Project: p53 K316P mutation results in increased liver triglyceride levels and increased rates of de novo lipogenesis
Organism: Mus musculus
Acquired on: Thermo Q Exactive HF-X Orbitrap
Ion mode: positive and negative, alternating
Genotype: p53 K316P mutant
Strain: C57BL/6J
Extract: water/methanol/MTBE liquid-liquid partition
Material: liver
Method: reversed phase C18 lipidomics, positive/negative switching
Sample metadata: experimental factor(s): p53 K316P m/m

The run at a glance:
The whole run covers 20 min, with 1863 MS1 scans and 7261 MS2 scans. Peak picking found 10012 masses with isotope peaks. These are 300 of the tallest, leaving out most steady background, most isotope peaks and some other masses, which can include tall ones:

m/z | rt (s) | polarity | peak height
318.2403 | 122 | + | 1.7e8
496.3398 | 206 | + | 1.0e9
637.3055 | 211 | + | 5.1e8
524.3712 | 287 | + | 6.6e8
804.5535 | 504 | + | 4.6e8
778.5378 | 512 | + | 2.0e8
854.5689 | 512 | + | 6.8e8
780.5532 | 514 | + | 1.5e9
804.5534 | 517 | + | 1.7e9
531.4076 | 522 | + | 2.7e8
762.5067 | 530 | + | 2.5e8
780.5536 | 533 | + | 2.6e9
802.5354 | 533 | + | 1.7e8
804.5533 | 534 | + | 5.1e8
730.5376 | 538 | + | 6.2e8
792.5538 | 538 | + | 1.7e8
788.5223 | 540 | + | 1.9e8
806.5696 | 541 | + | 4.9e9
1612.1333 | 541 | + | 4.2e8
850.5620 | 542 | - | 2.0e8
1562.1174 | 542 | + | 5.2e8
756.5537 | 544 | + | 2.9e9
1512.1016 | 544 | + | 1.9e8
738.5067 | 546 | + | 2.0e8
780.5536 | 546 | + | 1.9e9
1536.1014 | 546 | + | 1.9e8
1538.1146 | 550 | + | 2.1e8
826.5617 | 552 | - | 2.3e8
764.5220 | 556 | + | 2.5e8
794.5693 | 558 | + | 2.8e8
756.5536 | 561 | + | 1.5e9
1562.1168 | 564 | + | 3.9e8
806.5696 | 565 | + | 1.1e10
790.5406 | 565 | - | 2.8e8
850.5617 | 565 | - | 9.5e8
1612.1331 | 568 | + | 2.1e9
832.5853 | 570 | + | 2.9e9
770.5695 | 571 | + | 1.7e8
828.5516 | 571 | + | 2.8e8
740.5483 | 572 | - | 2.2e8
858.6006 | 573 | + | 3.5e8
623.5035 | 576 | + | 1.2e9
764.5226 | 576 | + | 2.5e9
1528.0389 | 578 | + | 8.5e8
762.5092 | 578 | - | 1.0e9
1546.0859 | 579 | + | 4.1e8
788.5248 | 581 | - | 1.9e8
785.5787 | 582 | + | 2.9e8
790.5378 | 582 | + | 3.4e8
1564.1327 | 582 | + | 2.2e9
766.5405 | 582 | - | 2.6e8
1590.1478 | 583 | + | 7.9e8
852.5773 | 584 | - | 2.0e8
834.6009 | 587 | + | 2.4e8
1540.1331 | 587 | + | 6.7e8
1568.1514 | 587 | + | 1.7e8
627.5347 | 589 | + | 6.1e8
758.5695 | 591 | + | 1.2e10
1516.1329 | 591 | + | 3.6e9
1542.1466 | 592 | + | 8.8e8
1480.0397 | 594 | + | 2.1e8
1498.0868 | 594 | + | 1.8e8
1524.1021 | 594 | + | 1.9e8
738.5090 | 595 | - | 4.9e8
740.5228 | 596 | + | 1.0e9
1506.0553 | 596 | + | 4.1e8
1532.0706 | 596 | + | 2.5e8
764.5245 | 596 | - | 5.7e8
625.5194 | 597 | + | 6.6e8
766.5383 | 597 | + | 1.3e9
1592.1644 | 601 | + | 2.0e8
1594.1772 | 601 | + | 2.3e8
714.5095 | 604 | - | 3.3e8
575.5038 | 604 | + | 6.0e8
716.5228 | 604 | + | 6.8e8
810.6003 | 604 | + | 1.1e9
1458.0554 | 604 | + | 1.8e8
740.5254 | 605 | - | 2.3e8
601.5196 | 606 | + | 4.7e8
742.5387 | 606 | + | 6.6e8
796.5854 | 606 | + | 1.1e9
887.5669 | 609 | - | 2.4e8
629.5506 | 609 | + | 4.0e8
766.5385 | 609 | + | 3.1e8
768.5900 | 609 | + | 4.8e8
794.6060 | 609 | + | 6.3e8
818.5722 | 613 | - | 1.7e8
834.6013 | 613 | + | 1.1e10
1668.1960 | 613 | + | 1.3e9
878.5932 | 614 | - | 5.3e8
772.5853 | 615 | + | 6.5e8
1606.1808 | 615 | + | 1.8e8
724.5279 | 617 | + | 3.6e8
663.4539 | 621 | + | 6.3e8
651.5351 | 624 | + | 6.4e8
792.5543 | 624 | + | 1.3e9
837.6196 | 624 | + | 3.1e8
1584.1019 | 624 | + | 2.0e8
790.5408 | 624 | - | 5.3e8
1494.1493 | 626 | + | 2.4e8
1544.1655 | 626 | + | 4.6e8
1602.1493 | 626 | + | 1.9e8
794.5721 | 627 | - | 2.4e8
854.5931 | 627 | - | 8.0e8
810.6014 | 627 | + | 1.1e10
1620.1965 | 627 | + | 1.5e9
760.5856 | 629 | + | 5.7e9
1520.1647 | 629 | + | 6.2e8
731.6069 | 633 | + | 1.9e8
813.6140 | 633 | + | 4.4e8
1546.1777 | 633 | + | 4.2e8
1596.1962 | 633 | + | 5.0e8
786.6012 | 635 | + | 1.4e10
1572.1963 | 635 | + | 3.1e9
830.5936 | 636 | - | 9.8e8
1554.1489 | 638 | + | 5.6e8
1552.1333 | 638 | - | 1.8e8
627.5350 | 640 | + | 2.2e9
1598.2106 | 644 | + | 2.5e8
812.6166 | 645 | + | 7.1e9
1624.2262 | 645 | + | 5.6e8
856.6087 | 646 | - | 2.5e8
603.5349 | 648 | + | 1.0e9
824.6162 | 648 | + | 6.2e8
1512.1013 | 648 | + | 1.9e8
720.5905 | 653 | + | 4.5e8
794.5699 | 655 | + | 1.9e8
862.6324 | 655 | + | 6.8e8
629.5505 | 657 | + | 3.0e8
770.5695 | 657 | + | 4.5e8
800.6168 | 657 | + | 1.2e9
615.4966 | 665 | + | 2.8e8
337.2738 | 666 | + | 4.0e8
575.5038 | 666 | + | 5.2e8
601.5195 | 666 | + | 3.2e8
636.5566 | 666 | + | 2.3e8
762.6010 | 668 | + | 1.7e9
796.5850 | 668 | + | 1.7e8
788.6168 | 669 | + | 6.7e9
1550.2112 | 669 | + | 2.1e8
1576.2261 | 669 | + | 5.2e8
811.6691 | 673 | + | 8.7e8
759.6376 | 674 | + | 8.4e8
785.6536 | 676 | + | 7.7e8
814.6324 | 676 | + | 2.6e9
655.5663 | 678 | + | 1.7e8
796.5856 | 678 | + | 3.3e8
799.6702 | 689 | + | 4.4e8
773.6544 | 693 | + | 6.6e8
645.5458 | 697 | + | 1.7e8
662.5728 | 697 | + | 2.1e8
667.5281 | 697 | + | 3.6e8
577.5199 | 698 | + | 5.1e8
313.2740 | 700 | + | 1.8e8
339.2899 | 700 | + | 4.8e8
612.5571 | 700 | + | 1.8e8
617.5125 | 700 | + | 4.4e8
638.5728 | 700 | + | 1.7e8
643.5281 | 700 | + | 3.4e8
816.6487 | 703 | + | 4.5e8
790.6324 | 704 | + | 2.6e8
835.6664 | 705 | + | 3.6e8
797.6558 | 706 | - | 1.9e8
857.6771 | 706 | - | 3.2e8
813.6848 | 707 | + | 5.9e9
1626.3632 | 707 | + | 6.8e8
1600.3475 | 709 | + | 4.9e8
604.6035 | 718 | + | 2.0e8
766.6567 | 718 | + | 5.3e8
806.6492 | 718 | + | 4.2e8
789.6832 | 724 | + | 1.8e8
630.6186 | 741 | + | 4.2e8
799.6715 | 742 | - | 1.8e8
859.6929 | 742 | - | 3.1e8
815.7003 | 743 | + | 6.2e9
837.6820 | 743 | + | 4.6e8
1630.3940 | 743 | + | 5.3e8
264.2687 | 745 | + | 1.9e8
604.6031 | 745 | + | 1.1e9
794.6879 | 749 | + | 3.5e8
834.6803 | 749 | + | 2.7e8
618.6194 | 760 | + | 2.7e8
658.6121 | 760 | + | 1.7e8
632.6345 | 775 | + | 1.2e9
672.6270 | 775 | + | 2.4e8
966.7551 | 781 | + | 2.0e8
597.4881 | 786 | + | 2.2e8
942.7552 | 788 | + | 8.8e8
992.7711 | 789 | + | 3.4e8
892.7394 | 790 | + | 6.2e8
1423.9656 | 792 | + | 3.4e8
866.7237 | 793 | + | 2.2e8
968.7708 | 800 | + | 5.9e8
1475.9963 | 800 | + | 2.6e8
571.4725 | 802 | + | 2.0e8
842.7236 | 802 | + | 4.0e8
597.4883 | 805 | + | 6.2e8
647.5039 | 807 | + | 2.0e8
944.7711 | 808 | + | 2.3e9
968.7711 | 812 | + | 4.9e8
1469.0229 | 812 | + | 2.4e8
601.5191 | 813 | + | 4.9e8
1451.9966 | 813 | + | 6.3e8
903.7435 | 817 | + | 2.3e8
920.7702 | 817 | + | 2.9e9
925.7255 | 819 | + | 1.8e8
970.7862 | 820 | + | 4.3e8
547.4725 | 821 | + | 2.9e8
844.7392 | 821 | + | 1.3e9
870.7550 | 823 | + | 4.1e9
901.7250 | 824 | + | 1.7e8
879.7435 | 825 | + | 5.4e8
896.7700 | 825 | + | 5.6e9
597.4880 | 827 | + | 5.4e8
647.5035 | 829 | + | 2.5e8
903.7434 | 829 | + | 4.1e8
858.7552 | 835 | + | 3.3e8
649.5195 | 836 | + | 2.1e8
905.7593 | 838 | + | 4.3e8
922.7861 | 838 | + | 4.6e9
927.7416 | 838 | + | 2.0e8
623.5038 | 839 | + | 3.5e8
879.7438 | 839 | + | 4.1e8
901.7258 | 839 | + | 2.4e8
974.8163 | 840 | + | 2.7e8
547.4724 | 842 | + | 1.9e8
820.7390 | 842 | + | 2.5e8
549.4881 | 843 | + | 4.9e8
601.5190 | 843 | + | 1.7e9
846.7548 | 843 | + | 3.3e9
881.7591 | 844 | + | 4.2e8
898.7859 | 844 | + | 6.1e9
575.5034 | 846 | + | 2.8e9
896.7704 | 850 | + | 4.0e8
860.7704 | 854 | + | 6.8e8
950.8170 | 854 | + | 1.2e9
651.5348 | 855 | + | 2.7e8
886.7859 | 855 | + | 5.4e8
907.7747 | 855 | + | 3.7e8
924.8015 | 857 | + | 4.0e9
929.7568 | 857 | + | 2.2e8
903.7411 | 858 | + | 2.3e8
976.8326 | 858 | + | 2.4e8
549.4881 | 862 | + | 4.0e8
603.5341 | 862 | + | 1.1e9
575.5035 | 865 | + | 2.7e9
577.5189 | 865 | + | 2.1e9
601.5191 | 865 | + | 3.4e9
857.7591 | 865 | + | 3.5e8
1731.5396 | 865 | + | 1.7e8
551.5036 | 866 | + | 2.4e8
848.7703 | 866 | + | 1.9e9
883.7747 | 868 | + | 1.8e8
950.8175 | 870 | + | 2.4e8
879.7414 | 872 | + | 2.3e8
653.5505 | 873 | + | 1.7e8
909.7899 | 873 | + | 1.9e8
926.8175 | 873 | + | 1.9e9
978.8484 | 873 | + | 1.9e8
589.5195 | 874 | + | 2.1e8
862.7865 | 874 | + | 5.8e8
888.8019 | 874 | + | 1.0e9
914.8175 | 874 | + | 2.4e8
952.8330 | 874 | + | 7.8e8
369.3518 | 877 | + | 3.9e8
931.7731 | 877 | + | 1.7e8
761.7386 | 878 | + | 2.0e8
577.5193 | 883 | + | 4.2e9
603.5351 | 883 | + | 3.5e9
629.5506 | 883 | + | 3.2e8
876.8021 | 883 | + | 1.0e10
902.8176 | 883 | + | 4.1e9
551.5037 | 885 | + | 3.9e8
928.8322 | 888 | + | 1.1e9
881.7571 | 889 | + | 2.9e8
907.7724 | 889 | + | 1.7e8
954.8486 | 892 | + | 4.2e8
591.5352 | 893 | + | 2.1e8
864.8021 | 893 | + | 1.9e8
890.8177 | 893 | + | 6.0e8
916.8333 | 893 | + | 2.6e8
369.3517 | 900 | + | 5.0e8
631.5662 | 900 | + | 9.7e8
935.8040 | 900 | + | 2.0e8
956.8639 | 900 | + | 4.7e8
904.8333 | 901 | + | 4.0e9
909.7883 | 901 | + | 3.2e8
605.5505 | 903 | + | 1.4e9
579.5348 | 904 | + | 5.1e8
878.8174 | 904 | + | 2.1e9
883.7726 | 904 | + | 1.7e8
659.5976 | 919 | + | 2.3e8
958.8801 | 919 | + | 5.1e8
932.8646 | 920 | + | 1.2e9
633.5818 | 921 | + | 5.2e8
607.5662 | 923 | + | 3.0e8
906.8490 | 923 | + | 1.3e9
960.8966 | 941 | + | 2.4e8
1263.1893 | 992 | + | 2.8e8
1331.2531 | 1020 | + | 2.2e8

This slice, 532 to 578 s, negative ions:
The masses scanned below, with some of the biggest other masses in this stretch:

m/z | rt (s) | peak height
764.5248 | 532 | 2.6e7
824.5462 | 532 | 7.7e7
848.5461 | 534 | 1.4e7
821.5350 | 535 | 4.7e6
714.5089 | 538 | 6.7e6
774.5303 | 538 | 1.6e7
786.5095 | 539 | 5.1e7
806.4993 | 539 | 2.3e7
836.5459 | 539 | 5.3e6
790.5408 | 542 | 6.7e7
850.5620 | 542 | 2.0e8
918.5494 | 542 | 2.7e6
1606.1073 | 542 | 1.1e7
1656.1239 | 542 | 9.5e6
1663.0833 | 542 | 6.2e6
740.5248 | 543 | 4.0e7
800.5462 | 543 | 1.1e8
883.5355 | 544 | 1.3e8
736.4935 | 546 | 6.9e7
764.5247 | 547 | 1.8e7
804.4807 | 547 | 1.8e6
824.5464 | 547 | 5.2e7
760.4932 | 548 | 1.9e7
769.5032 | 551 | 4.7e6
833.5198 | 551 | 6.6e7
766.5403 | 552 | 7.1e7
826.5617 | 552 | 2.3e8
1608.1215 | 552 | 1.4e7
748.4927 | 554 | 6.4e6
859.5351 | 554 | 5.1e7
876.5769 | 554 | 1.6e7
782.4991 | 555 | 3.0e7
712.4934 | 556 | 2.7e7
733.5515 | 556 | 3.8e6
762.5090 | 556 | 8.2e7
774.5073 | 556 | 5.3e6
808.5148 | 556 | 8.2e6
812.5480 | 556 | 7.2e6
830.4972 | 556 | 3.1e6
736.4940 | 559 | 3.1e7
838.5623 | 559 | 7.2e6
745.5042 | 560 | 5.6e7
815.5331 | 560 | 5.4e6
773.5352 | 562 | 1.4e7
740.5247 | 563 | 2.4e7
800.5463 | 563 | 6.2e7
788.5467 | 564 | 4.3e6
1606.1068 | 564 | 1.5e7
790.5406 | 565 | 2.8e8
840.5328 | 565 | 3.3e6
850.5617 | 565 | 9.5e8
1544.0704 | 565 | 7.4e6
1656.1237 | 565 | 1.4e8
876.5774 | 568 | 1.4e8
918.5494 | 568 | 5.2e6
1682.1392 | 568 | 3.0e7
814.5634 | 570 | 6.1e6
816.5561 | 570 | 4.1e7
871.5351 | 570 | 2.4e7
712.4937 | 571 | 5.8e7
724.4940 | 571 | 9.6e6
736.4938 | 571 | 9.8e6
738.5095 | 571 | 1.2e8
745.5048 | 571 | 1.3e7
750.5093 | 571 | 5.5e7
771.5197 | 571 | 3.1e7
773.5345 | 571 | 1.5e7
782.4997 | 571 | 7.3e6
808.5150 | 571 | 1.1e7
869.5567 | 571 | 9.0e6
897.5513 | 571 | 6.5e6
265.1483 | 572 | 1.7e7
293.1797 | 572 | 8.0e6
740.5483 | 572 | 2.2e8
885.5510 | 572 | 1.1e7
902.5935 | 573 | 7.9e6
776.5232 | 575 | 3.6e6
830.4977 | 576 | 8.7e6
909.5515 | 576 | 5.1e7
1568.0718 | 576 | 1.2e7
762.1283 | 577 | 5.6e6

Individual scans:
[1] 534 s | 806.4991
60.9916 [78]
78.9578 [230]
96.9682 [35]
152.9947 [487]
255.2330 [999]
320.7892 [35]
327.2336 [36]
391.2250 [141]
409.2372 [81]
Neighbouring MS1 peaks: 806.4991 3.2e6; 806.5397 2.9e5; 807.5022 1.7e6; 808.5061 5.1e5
Composition C44H73NO10P-; not identified further. Estimated probability 0.99. Class: Glycerophospholipids.
Peaks: m/z 409.2372 C19H38O7P- | m/z 255.2330 C16H31O2-

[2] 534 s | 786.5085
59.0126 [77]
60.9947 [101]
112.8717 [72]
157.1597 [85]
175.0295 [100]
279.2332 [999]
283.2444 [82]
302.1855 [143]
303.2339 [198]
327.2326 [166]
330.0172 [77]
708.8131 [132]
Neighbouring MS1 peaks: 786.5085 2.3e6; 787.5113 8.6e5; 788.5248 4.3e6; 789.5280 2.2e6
Likely formula C45H74NO8P ([M-H]-, ion C45H73NO8P-). Estimated probability 0.93. Class: Glycerophospholipids.
Peaks: m/z 330.0172 C15H9NO6P- | m/z 303.2339 C20H31O2- | m/z 283.2444 C21H31- | m/z 279.2332 C18H31O2- | m/z 157.1597 C10H21O-

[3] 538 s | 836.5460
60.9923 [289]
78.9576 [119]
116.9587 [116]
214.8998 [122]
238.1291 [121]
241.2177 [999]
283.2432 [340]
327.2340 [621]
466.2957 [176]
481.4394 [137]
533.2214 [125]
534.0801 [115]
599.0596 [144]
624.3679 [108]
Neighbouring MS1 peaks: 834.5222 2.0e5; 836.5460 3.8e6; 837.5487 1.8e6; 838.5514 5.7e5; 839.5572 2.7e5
Ion formula probably C46H79NO10P-. A better scan would help confirm this. Estimated probability 0.79.
Peaks: m/z 624.3679 C33H55NO8P- | m/z 466.2957 C22H45NO7P- | m/z 327.2340 C22H31O2- | m/z 283.2432 C21H31- | m/z 241.2177 C15H29O2-

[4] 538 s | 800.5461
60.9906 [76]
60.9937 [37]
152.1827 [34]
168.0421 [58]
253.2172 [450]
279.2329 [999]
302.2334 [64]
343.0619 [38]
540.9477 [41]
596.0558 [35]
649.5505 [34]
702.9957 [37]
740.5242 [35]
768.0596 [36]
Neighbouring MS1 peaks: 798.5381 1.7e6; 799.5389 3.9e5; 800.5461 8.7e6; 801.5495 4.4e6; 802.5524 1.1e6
Fragments are those of a phosphatidylcholine. Mass fits PC 16:1_18:2, C42H78NO8P, as [M+HCOO]-. Chain lengths come from the fragments; sn-positions and double-bond positions are open.
Peaks: m/z 302.2334 C16H32NO4- | m/z 279.2329 C18H31O2- | m/z 253.2172 C16H29O2-

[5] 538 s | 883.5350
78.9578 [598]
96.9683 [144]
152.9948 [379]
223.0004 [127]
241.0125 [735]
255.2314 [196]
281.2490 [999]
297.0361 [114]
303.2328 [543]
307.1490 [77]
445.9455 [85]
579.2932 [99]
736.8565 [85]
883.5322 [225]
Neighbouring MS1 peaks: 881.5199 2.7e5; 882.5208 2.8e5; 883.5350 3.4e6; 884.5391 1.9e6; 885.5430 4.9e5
phosphatidylinositol; PI 18:1_20:4; C47H81O13P; [M-H]-.
Peaks: m/z 883.5322 C47H80O13P- (precursor) | m/z 303.2328 C20H31O2- | m/z 281.2490 C18H33O2- | m/z 241.0125 C6H10O8P-

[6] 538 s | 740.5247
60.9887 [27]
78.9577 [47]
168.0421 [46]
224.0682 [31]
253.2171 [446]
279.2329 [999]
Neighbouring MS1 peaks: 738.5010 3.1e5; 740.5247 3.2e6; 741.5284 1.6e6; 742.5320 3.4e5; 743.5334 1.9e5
Likely formula C41H76NO8P ([M-H]-, ion C41H75NO8P-). Estimated probability 1.00. Class: Glycerophospholipids.
Peaks: m/z 279.2329 C18H31O2- | m/z 253.2171 C16H29O2-

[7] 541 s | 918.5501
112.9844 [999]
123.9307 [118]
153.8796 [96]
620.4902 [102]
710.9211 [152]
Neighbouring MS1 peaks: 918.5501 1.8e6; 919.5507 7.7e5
Composition C48H82NNaO12P-; not identified further. Another ion of the same compound would help confirm this.

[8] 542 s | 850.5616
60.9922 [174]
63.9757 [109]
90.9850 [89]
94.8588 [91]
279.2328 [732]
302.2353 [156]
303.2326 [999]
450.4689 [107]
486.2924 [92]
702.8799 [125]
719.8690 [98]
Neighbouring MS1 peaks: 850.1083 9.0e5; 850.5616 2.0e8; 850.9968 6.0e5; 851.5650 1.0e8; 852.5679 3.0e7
Composition C47H81NO10P-; not identified further.

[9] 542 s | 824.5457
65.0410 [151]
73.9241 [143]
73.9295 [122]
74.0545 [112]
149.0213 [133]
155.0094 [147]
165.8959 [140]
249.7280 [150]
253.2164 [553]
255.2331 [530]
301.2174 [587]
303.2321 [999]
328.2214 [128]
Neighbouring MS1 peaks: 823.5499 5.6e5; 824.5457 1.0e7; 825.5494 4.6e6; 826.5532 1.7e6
Composition C45H79NO10P-; not identified further. Another ion of the same compound would help confirm this.

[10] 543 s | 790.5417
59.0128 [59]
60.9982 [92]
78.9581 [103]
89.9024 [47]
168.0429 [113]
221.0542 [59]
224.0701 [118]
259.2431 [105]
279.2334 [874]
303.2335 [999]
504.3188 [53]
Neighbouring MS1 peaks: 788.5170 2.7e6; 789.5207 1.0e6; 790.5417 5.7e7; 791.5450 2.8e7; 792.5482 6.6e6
Likely formula C45H78NO8P ([M-H]-, ion C45H77NO8P-). Estimated probability 0.97. Class: Glycerophospholipids.
Peaks: m/z 303.2335 C20H31O2- | m/z 279.2334 C18H31O2- | m/z 259.2431 C19H31- | m/z 224.0701 C7H15NO5P- | m/z 168.0429 C4H11NO4P-

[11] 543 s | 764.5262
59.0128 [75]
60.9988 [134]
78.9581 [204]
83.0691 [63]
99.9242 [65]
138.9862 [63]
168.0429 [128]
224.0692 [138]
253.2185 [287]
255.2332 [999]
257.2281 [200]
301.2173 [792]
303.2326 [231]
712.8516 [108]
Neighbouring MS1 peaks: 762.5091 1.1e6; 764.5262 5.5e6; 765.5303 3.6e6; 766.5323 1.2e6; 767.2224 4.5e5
Tentatively CCC=CCC=CCC=CCC=CCC=CCCCC(=O)OCC(COP(=O)(O)OCCN(C)C)OC(=O)CCCCCCCCCCCCCCC or a related isomer (C43H76NO8P, [M-H]-). Estimated probability 0.52. Class: Glycerophospholipids.
Ranked candidates for C43H76NO8P [M-H]-: 0.18 CCC=CCC=CCC=CCC=CCC=CCCCC(=O)OC(COC(=O)CCCCCCCCCCCCCCC)COP(=O)(O)OCCN(C)C | 0.18 CCC=CCC=CCC=CCC=CCC=CCCCC(=O)OCC(COP(=O)(O)OCCN(C)C)OC(=O)CCCCCCCCCCCCCCC | 0.03 CCC=CCC=CCC=CCC=CCCCCC(=O)OCC(COP(=O)(O)OCCN(C)C)OC(=O)CCCCCCCC=CCCCCCCCC | 0.61 other
Peaks: m/z 301.2173 C20H29O2- | m/z 257.2281 C19H29- | m/z 255.2332 C16H31O2- | m/z 253.2185 C16H29O2- | m/z 224.0692 C7H15NO5P- | m/z 168.0429 C4H11NO4P-

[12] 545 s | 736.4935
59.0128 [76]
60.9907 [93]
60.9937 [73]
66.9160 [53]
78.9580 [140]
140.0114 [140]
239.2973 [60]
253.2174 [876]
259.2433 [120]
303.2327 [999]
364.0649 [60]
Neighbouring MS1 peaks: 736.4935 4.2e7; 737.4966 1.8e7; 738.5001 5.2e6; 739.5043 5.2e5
Level 3: PE 16:1_20:4 | C41H72NO8P | [M-H]-.
Peaks: m/z 303.2327 C20H31O2- | m/z 259.2433 C19H31- | m/z 253.2174 C16H29O2- | m/z 140.0114 C2H7NO4P- | m/z 60.9937 CHO3-

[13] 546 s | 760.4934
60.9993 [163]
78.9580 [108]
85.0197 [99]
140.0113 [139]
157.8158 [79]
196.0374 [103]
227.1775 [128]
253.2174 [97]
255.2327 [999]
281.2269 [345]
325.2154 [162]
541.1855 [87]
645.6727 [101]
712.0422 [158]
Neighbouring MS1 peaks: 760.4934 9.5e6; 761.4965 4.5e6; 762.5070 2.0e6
Composition C43H71NO8P-; not identified further.

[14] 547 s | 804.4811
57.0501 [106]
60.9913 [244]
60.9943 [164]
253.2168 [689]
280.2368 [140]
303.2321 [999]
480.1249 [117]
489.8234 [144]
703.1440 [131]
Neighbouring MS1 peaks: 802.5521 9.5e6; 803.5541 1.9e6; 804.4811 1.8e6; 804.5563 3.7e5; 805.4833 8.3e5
Appears at about the same time as scan 12, and the two masses fit one molecule, C41H72NO8P, as [M-H]- there and [M-H+HCOONa]- here. Going by this scan only: Lipid PS 36:4 (C42H74NO10P, [M+Na-2H]-); chains and positions are not fixed. Another ion of the same compound would help confirm this. Estimated probability 0.92.
Peaks: m/z 303.2321 C18H32NaO2- | m/z 253.2168 C14H30NaO2-

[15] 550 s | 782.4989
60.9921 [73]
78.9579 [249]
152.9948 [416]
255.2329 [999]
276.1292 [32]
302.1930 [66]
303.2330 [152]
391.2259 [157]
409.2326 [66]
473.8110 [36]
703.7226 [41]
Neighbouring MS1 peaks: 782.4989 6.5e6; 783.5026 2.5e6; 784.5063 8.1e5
Composition C42H73NO10P-; not identified further. Estimated probability 1.00.
Peaks: m/z 391.2259 C19H36O6P- | m/z 303.2330 C20H31O2- | m/z 302.1930 C22H24N- | m/z 255.2329 C16H31O2-

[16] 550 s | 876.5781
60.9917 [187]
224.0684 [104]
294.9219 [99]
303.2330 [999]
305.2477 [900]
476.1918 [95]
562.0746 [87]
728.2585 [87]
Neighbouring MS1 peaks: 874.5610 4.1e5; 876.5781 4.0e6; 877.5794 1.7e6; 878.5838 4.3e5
Ion formula probably C49H83NO10P-. A better scan would help confirm this.

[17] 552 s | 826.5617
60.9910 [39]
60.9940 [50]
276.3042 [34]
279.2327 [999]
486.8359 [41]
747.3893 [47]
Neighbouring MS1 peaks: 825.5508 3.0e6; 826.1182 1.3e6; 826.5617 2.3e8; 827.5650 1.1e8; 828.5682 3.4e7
Tentatively the lipid PE 38:4 (C43H78NO8P, [M+CH3COO]-). Another ion of the same compound would help confirm this. Estimated probability 0.69.
Peaks: m/z 279.2327 C18H31O2- | m/z 60.9940 CHO3-

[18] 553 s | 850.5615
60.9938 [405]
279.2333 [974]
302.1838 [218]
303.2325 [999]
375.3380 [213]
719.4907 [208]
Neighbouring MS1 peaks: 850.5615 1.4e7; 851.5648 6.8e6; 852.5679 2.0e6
Composition C47H81NO10P-; not identified further. Estimated probability 0.92. Class: Glycerophospholipids.
Peaks: m/z 279.2333 C18H31O2- | m/z 60.9938 CHO3-

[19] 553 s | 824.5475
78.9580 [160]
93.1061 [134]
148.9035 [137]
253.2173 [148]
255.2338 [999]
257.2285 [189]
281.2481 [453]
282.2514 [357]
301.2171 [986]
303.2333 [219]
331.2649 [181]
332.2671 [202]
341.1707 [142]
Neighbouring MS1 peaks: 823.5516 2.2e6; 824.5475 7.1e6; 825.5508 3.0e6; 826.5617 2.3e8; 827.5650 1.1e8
Likely formula C44H78NO8P ([M+HCOO]-, ion C45H79NO10P-). Estimated probability 0.74. Class: Glycerophospholipids.
Peaks: m/z 331.2649 C22H35O2- | m/z 303.2333 C20H31O2- | m/z 301.2171 C20H29O2- | m/z 257.2285 C19H29- | m/z 255.2338 C16H31O2- | m/z 253.2173 C16H29O2-

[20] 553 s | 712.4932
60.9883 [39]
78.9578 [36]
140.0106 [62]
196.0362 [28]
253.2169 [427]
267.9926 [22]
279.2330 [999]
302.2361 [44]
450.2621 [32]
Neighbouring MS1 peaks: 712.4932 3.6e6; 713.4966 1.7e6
Likely formula C39H72NO8P ([M-H]-, ion C39H71NO8P-). Estimated probability 0.93. Class: Glycerophospholipids. A better scan would help confirm this.
Peaks: m/z 302.2361 C16H32NO4- | m/z 279.2330 C18H31O2-

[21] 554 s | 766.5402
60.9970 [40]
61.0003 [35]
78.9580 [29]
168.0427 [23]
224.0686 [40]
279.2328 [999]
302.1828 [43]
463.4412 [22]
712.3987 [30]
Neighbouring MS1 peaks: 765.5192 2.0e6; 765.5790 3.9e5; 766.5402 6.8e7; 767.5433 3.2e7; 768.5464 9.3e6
Elutes with scan 17, and the two masses fit one molecule, C43H78NO8P, as [M+CH3COO]- there and [M-H]- here. The ion is then C43H77NO8P-.
Ranked candidates: 0.20 CCCCCC=CCC=CCCCCCCCC(=O)OCC(COP(=O)(O)OCCN(C)C)OC(=O)CCCCCCCC=CCC=CCCCCC as [M-H]- | 0.04 CCCCCC=CCC=CCCCCCCCC(=O)OCC(OC(=O)CCCCCCCC=CCC=CCCCCC)OP(=O)(O)OCC[N+](C)(C)C as [M-H]- | 0.76 other
Peaks: m/z 279.2328 C18H31O2-

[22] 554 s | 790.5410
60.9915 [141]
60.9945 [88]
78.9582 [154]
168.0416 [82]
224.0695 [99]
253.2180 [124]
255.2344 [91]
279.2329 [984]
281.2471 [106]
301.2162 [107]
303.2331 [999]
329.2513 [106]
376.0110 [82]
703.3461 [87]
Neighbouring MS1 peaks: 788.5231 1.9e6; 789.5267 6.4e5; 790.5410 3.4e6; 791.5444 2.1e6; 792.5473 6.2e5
Likely formula C45H78NO8P ([M-H]-, ion C45H77NO8P-). Estimated probability 0.78.
Ranked candidates for C45H78NO8P [M-H]-: 0.23 PE-NMe2(18:2(9Z,12Z)/20:4(8Z,11Z,14Z,17Z)), CCC=CCC=CCC=CCC=CCCCCCCC(=O)OC(COC(=O)CCCCCCCC=CCC=CCCCCC)COP(=O)(O)OCCN(C)C | 0.21 PE-NMe2(20:4(8Z,11Z,14Z,17Z)/18:2(9Z,12Z)), CCC=CCC=CCC=CCC=CCCCCCCC(=O)OCC(COP(=O)(O)OCCN(C)C)OC(=O)CCCCCCCC=CCC=CCCCCC | 0.56 other
Peaks: m/z 303.2331 C20H31O2- | m/z 279.2329 C18H31O2- | m/z 255.2344 C16H31O2- | m/z 253.2180 C16H29O2- | m/z 224.0695 C7H15NO5P-

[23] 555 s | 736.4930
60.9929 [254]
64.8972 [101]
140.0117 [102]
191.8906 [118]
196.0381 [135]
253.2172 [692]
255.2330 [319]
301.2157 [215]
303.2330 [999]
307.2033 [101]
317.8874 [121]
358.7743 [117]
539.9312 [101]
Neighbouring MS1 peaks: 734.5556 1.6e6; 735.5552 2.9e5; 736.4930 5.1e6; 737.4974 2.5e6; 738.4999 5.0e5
Lipid: PE 16:1_20:4 (C41H72NO8P, [M-H]-).
Peaks: m/z 303.2330 C20H31O2- | m/z 255.2330 C16H31O2- | m/z 253.2172 C16H29O2- | m/z 196.0381 C5H11NO5P- | m/z 140.0117 C2H7NO4P- | m/z 60.9929 CHO3-

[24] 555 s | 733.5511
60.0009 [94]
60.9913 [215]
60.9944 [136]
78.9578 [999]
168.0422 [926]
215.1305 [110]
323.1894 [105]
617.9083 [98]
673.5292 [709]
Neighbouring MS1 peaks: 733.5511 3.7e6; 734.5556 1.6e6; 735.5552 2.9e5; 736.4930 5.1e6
Composition C39H78N2O8P-; not identified further.

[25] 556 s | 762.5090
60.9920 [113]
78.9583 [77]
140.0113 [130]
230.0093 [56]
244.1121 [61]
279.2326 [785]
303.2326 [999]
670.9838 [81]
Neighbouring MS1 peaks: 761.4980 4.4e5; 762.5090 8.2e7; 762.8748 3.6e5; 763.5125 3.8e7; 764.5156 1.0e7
The fragments point to phosphatidylethanolamine: PE 18:2_20:4, C43H74NO8P, [M-H]-.
Peaks: m/z 244.1121 C11H19NO3P- | m/z 140.0113 C6H4O4-•

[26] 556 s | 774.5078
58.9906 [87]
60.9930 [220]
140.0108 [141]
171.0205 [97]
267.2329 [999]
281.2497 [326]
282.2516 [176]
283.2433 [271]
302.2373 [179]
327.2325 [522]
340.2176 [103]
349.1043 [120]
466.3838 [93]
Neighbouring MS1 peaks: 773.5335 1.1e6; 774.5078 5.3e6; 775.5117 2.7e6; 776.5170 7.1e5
Ion formula probably C42H74NNaO8P-.
Peaks: m/z 283.2433 C21H31- | m/z 281.2497 C18H33O2- | m/z 267.2329 C17H31O2- | m/z 171.0205 C5H9NaO3P- | m/z 60.9930 CHO3-

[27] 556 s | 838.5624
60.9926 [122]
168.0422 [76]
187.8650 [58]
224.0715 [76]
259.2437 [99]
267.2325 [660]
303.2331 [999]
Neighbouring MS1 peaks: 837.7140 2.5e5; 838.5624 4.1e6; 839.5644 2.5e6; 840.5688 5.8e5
Likely formula C45H80NO8P ([M+HCOO]-, ion C46H81NO10P-). Estimated probability 0.90. Class: Glycerophospholipids. A better scan would help confirm this.
Peaks: m/z 303.2331 C20H31O2- | m/z 259.2437 C19H31- | m/z 224.0715 C14H10NO2- | m/z 60.9926 CHO3-

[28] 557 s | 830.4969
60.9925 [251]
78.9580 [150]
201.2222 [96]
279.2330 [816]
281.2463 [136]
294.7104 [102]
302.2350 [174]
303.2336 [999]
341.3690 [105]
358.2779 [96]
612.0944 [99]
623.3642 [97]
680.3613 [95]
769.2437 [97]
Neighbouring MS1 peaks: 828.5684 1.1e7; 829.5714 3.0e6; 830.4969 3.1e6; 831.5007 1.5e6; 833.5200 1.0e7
Elutes with scan 25, and the two masses fit one molecule, C43H74NO8P, as [M-H]- there and [M-H+HCOONa]- here. Probably PE 38:6, C43H74NO8P, as [M-H+HCOONa]-. Another ion of the same compound would help confirm this. Estimated probability 0.88.
Peaks: m/z 680.3613 C35H55NO10P- | m/z 303.2336 C20H31O2- | m/z 302.2350 C16H32NO4- | m/z 281.2463 C16H34NaO2- | m/z 279.2330 C18H31O2- | m/z 201.2222 C13H29O- | m/z 60.9925 CHO3-

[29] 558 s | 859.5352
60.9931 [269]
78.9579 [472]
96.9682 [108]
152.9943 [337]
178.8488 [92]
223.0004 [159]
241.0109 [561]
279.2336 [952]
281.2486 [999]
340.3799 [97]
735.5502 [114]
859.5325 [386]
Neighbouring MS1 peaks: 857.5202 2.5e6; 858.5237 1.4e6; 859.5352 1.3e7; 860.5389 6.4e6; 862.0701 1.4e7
Likely formula C45H81O13P ([M-H]-, ion C45H80O13P-). Estimated probability 0.93. Class: Glycerophospholipids. A better scan would help confirm this.
Peaks: m/z 859.5325 C45H80O13P- (precursor) | m/z 281.2486 C18H33O2- | m/z 279.2336 C18H31O2- | m/z 60.9931 CHO3-

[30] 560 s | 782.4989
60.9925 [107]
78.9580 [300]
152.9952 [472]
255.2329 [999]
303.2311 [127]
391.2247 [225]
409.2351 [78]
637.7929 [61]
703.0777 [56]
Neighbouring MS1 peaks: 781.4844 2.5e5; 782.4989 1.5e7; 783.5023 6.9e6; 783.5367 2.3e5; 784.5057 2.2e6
Ion formula probably C42H73NO10P-. Another ion of the same compound would help confirm this.

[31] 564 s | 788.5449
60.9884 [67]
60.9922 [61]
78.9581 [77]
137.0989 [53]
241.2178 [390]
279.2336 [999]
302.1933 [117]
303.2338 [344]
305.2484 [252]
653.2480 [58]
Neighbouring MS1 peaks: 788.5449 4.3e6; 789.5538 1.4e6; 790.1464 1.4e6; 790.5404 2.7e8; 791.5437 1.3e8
Ion formula probably C42H79NO10P-.
Peaks: m/z 305.2484 C20H33O2- | m/z 303.2338 C20H31O2- | m/z 302.1933 C22H24N- | m/z 279.2336 C18H31O2- | m/z 241.2178 C15H29O2-

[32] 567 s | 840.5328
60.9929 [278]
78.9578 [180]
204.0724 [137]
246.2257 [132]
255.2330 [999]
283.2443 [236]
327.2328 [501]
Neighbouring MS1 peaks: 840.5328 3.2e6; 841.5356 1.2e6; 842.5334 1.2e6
Ion formula probably C46H80ClNO8P-. Estimated probability 0.65.
Peaks: m/z 283.2443 C21H31- | m/z 255.2330 C16H31O2- | m/z 60.9929 CHO3-

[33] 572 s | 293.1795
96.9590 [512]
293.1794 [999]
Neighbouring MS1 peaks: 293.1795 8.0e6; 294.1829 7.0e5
Likely formula C14H30O4S ([M-H]-, ion C14H29O4S-).

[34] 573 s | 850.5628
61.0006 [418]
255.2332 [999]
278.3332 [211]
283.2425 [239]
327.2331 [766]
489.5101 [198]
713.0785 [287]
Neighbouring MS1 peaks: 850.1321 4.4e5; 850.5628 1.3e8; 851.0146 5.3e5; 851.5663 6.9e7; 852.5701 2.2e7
Appears at about the same time as scan 32, and together they fit one molecule, C46H80NO8P, as [M+Cl]- there and [M+HCOO]- here. So this ion is probably C47H81NO10P-.
Peaks: m/z 255.2332 C16H31O2-

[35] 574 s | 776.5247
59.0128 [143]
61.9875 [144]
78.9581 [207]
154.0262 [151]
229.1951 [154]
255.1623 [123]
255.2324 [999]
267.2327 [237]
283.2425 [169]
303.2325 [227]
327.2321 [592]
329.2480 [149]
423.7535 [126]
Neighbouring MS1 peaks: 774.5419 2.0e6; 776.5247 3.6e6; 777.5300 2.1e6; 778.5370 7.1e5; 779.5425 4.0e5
Ion formula probably C44H75NO8P-. The call may need more than this one scan.

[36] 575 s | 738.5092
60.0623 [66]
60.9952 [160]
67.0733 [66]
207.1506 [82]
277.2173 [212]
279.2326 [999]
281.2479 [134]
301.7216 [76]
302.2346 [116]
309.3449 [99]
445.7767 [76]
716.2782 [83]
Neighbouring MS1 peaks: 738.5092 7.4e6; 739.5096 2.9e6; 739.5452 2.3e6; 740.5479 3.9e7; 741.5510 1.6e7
Composition C41H73NO8P-; not identified further. A better scan would help confirm this.

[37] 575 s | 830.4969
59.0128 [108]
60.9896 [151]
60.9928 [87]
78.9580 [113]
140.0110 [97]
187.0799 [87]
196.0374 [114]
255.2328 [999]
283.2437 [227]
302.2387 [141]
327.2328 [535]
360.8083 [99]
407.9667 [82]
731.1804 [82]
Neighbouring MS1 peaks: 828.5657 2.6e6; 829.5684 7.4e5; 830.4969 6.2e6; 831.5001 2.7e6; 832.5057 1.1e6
Probably PE 38:6, C43H74NO8P, as [M-H+HCOONa]-. Another ion of the same compound would help confirm this. Estimated probability 0.89.
Peaks: m/z 283.2437 C21H31- | m/z 255.2328 C16H31O2- | m/z 196.0374 C9H8O5-• | m/z 60.9928 CHO3-

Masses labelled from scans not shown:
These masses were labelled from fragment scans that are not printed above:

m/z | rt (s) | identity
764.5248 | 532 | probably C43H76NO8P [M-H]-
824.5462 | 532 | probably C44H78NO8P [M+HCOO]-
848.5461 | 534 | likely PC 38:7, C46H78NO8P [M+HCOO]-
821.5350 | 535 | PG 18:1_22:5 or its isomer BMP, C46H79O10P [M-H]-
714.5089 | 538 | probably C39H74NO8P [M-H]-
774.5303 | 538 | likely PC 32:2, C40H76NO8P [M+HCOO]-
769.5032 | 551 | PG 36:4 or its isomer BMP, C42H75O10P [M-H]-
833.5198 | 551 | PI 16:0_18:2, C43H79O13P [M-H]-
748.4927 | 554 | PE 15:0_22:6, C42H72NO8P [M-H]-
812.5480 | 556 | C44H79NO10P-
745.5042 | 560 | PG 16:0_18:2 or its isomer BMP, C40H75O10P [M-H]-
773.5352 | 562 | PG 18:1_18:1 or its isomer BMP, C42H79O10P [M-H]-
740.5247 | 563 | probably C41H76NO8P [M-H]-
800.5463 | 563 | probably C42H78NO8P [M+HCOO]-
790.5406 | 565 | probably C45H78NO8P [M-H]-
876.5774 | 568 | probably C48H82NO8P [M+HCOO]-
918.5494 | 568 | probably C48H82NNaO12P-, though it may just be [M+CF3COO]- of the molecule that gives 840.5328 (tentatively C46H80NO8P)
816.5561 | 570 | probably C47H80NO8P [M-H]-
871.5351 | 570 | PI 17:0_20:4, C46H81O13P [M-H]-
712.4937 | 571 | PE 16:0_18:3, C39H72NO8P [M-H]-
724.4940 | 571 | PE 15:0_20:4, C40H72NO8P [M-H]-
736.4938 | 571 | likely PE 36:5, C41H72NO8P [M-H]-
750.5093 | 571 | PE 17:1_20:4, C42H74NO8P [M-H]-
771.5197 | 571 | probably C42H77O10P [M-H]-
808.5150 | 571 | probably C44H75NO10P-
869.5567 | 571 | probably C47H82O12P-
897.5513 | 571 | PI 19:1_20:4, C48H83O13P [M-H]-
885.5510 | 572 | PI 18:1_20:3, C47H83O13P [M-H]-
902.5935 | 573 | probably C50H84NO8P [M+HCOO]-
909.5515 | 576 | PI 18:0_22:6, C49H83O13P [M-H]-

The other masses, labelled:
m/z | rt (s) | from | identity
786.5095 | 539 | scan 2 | probably C45H74NO8P [M-H]-
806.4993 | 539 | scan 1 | C44H73NO10P-
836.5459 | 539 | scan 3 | tentatively C46H79NO10P-
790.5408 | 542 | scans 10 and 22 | probably C45H78NO8P [M-H]-
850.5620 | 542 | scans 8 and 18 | probably C47H81NO10P-
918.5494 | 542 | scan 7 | probably C48H82NNaO12P-
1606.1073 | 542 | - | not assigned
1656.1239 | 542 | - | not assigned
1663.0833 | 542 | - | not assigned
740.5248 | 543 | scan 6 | probably C41H76NO8P [M-H]-
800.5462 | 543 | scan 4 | PC 16:1_18:2, C42H78NO8P [M+HCOO]-
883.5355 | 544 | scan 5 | PI 18:1_20:4, C47H81O13P [M-H]-
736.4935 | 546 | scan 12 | PE 16:1_20:4, C41H72NO8P [M-H]-
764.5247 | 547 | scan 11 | tentatively CCC=CCC=CCC=CCC=CCC=CCCCC(=O)OCC(COP(=O)(O)OCCN(C)C)OC(=O)CCCCCCCCCCCCCCC or an isomer, C43H76NO8P [M-H]-
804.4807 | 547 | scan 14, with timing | likely PS 36:4, C42H74NO10P [M+Na-2H]-, though it may just be [M-H+HCOONa]- of the molecule that gives 736.4935 (PE 16:1_20:4)
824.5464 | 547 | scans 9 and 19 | probably C44H78NO8P [M+HCOO]-
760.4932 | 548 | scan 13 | probably C43H71NO8P-
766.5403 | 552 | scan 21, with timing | probably [M-H]- of the molecule that gives 826.5617 (tentatively PE 38:4)
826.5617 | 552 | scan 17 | tentatively PE 38:4, C43H78NO8P [M+CH3COO]-
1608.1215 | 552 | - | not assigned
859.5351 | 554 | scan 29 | probably C45H81O13P [M-H]-
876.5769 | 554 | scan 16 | tentatively C49H83NO10P-
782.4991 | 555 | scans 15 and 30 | C42H73NO10P-
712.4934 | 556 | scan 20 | probably C39H72NO8P [M-H]-
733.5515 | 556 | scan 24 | probably C39H78N2O8P-
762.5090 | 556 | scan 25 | PE 18:2_20:4, C43H74NO8P [M-H]-
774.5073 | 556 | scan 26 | tentatively C42H74NNaO8P-
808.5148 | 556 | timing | probably [M+HCOO]- of the molecule that gives 762.5090 (PE 18:2_20:4)
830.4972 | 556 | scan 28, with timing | probably [M-H+HCOONa]- of the molecule that gives 762.5090 (PE 18:2_20:4)
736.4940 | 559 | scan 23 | PE 16:1_20:4, C41H72NO8P [M-H]-
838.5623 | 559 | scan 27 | probably C45H80NO8P [M+HCOO]-
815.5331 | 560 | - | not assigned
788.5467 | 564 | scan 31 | tentatively C42H79NO10P-
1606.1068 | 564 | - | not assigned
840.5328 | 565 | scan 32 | tentatively C46H80ClNO8P-, which with 850.5617 fits [M+Cl]- of C46H80NO8P
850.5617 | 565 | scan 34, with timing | probably [M+HCOO]- of the molecule that gives 840.5328 (tentatively C46H80NO8P)
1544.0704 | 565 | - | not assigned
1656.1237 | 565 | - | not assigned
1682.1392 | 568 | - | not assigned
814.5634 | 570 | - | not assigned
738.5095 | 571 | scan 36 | probably C41H73NO8P-
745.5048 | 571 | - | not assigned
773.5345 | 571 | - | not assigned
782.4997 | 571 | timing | probably [M+HCOO]- of the molecule that gives 736.4938 (likely PE 36:5)
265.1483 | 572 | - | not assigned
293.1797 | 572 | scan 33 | probably C14H30O4S [M-H]-
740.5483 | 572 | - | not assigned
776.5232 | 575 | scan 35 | tentatively C44H75NO8P-
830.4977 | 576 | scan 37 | likely PE 38:6, C43H74NO8P [M-H+HCOONa]-
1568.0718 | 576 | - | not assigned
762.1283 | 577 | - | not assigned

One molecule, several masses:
- At 552 s, 2 masses probably come from one molecule, tentatively PE 38:4 (C43H78NO8P): 826.5617 [M+CH3COO]- and 766.5403 [M-H]-.
- At 556 s, 3 masses probably come from one molecule, PE 18:2_20:4 (C43H74NO8P): 762.5090 [M-H]-, 808.5148 [M+HCOO]- and 830.4972 [M-H+HCOONa]-.
- At 565 s, 2 masses probably come from one molecule, C46H80NO8P: 840.5328 [M+Cl]- and 850.5617 [M+HCOO]-.
- At 571 s, 2 masses probably come from one molecule, likely PE 36:5 (C41H72NO8P): 736.4938 [M-H]- and 782.4997 [M+HCOO]-.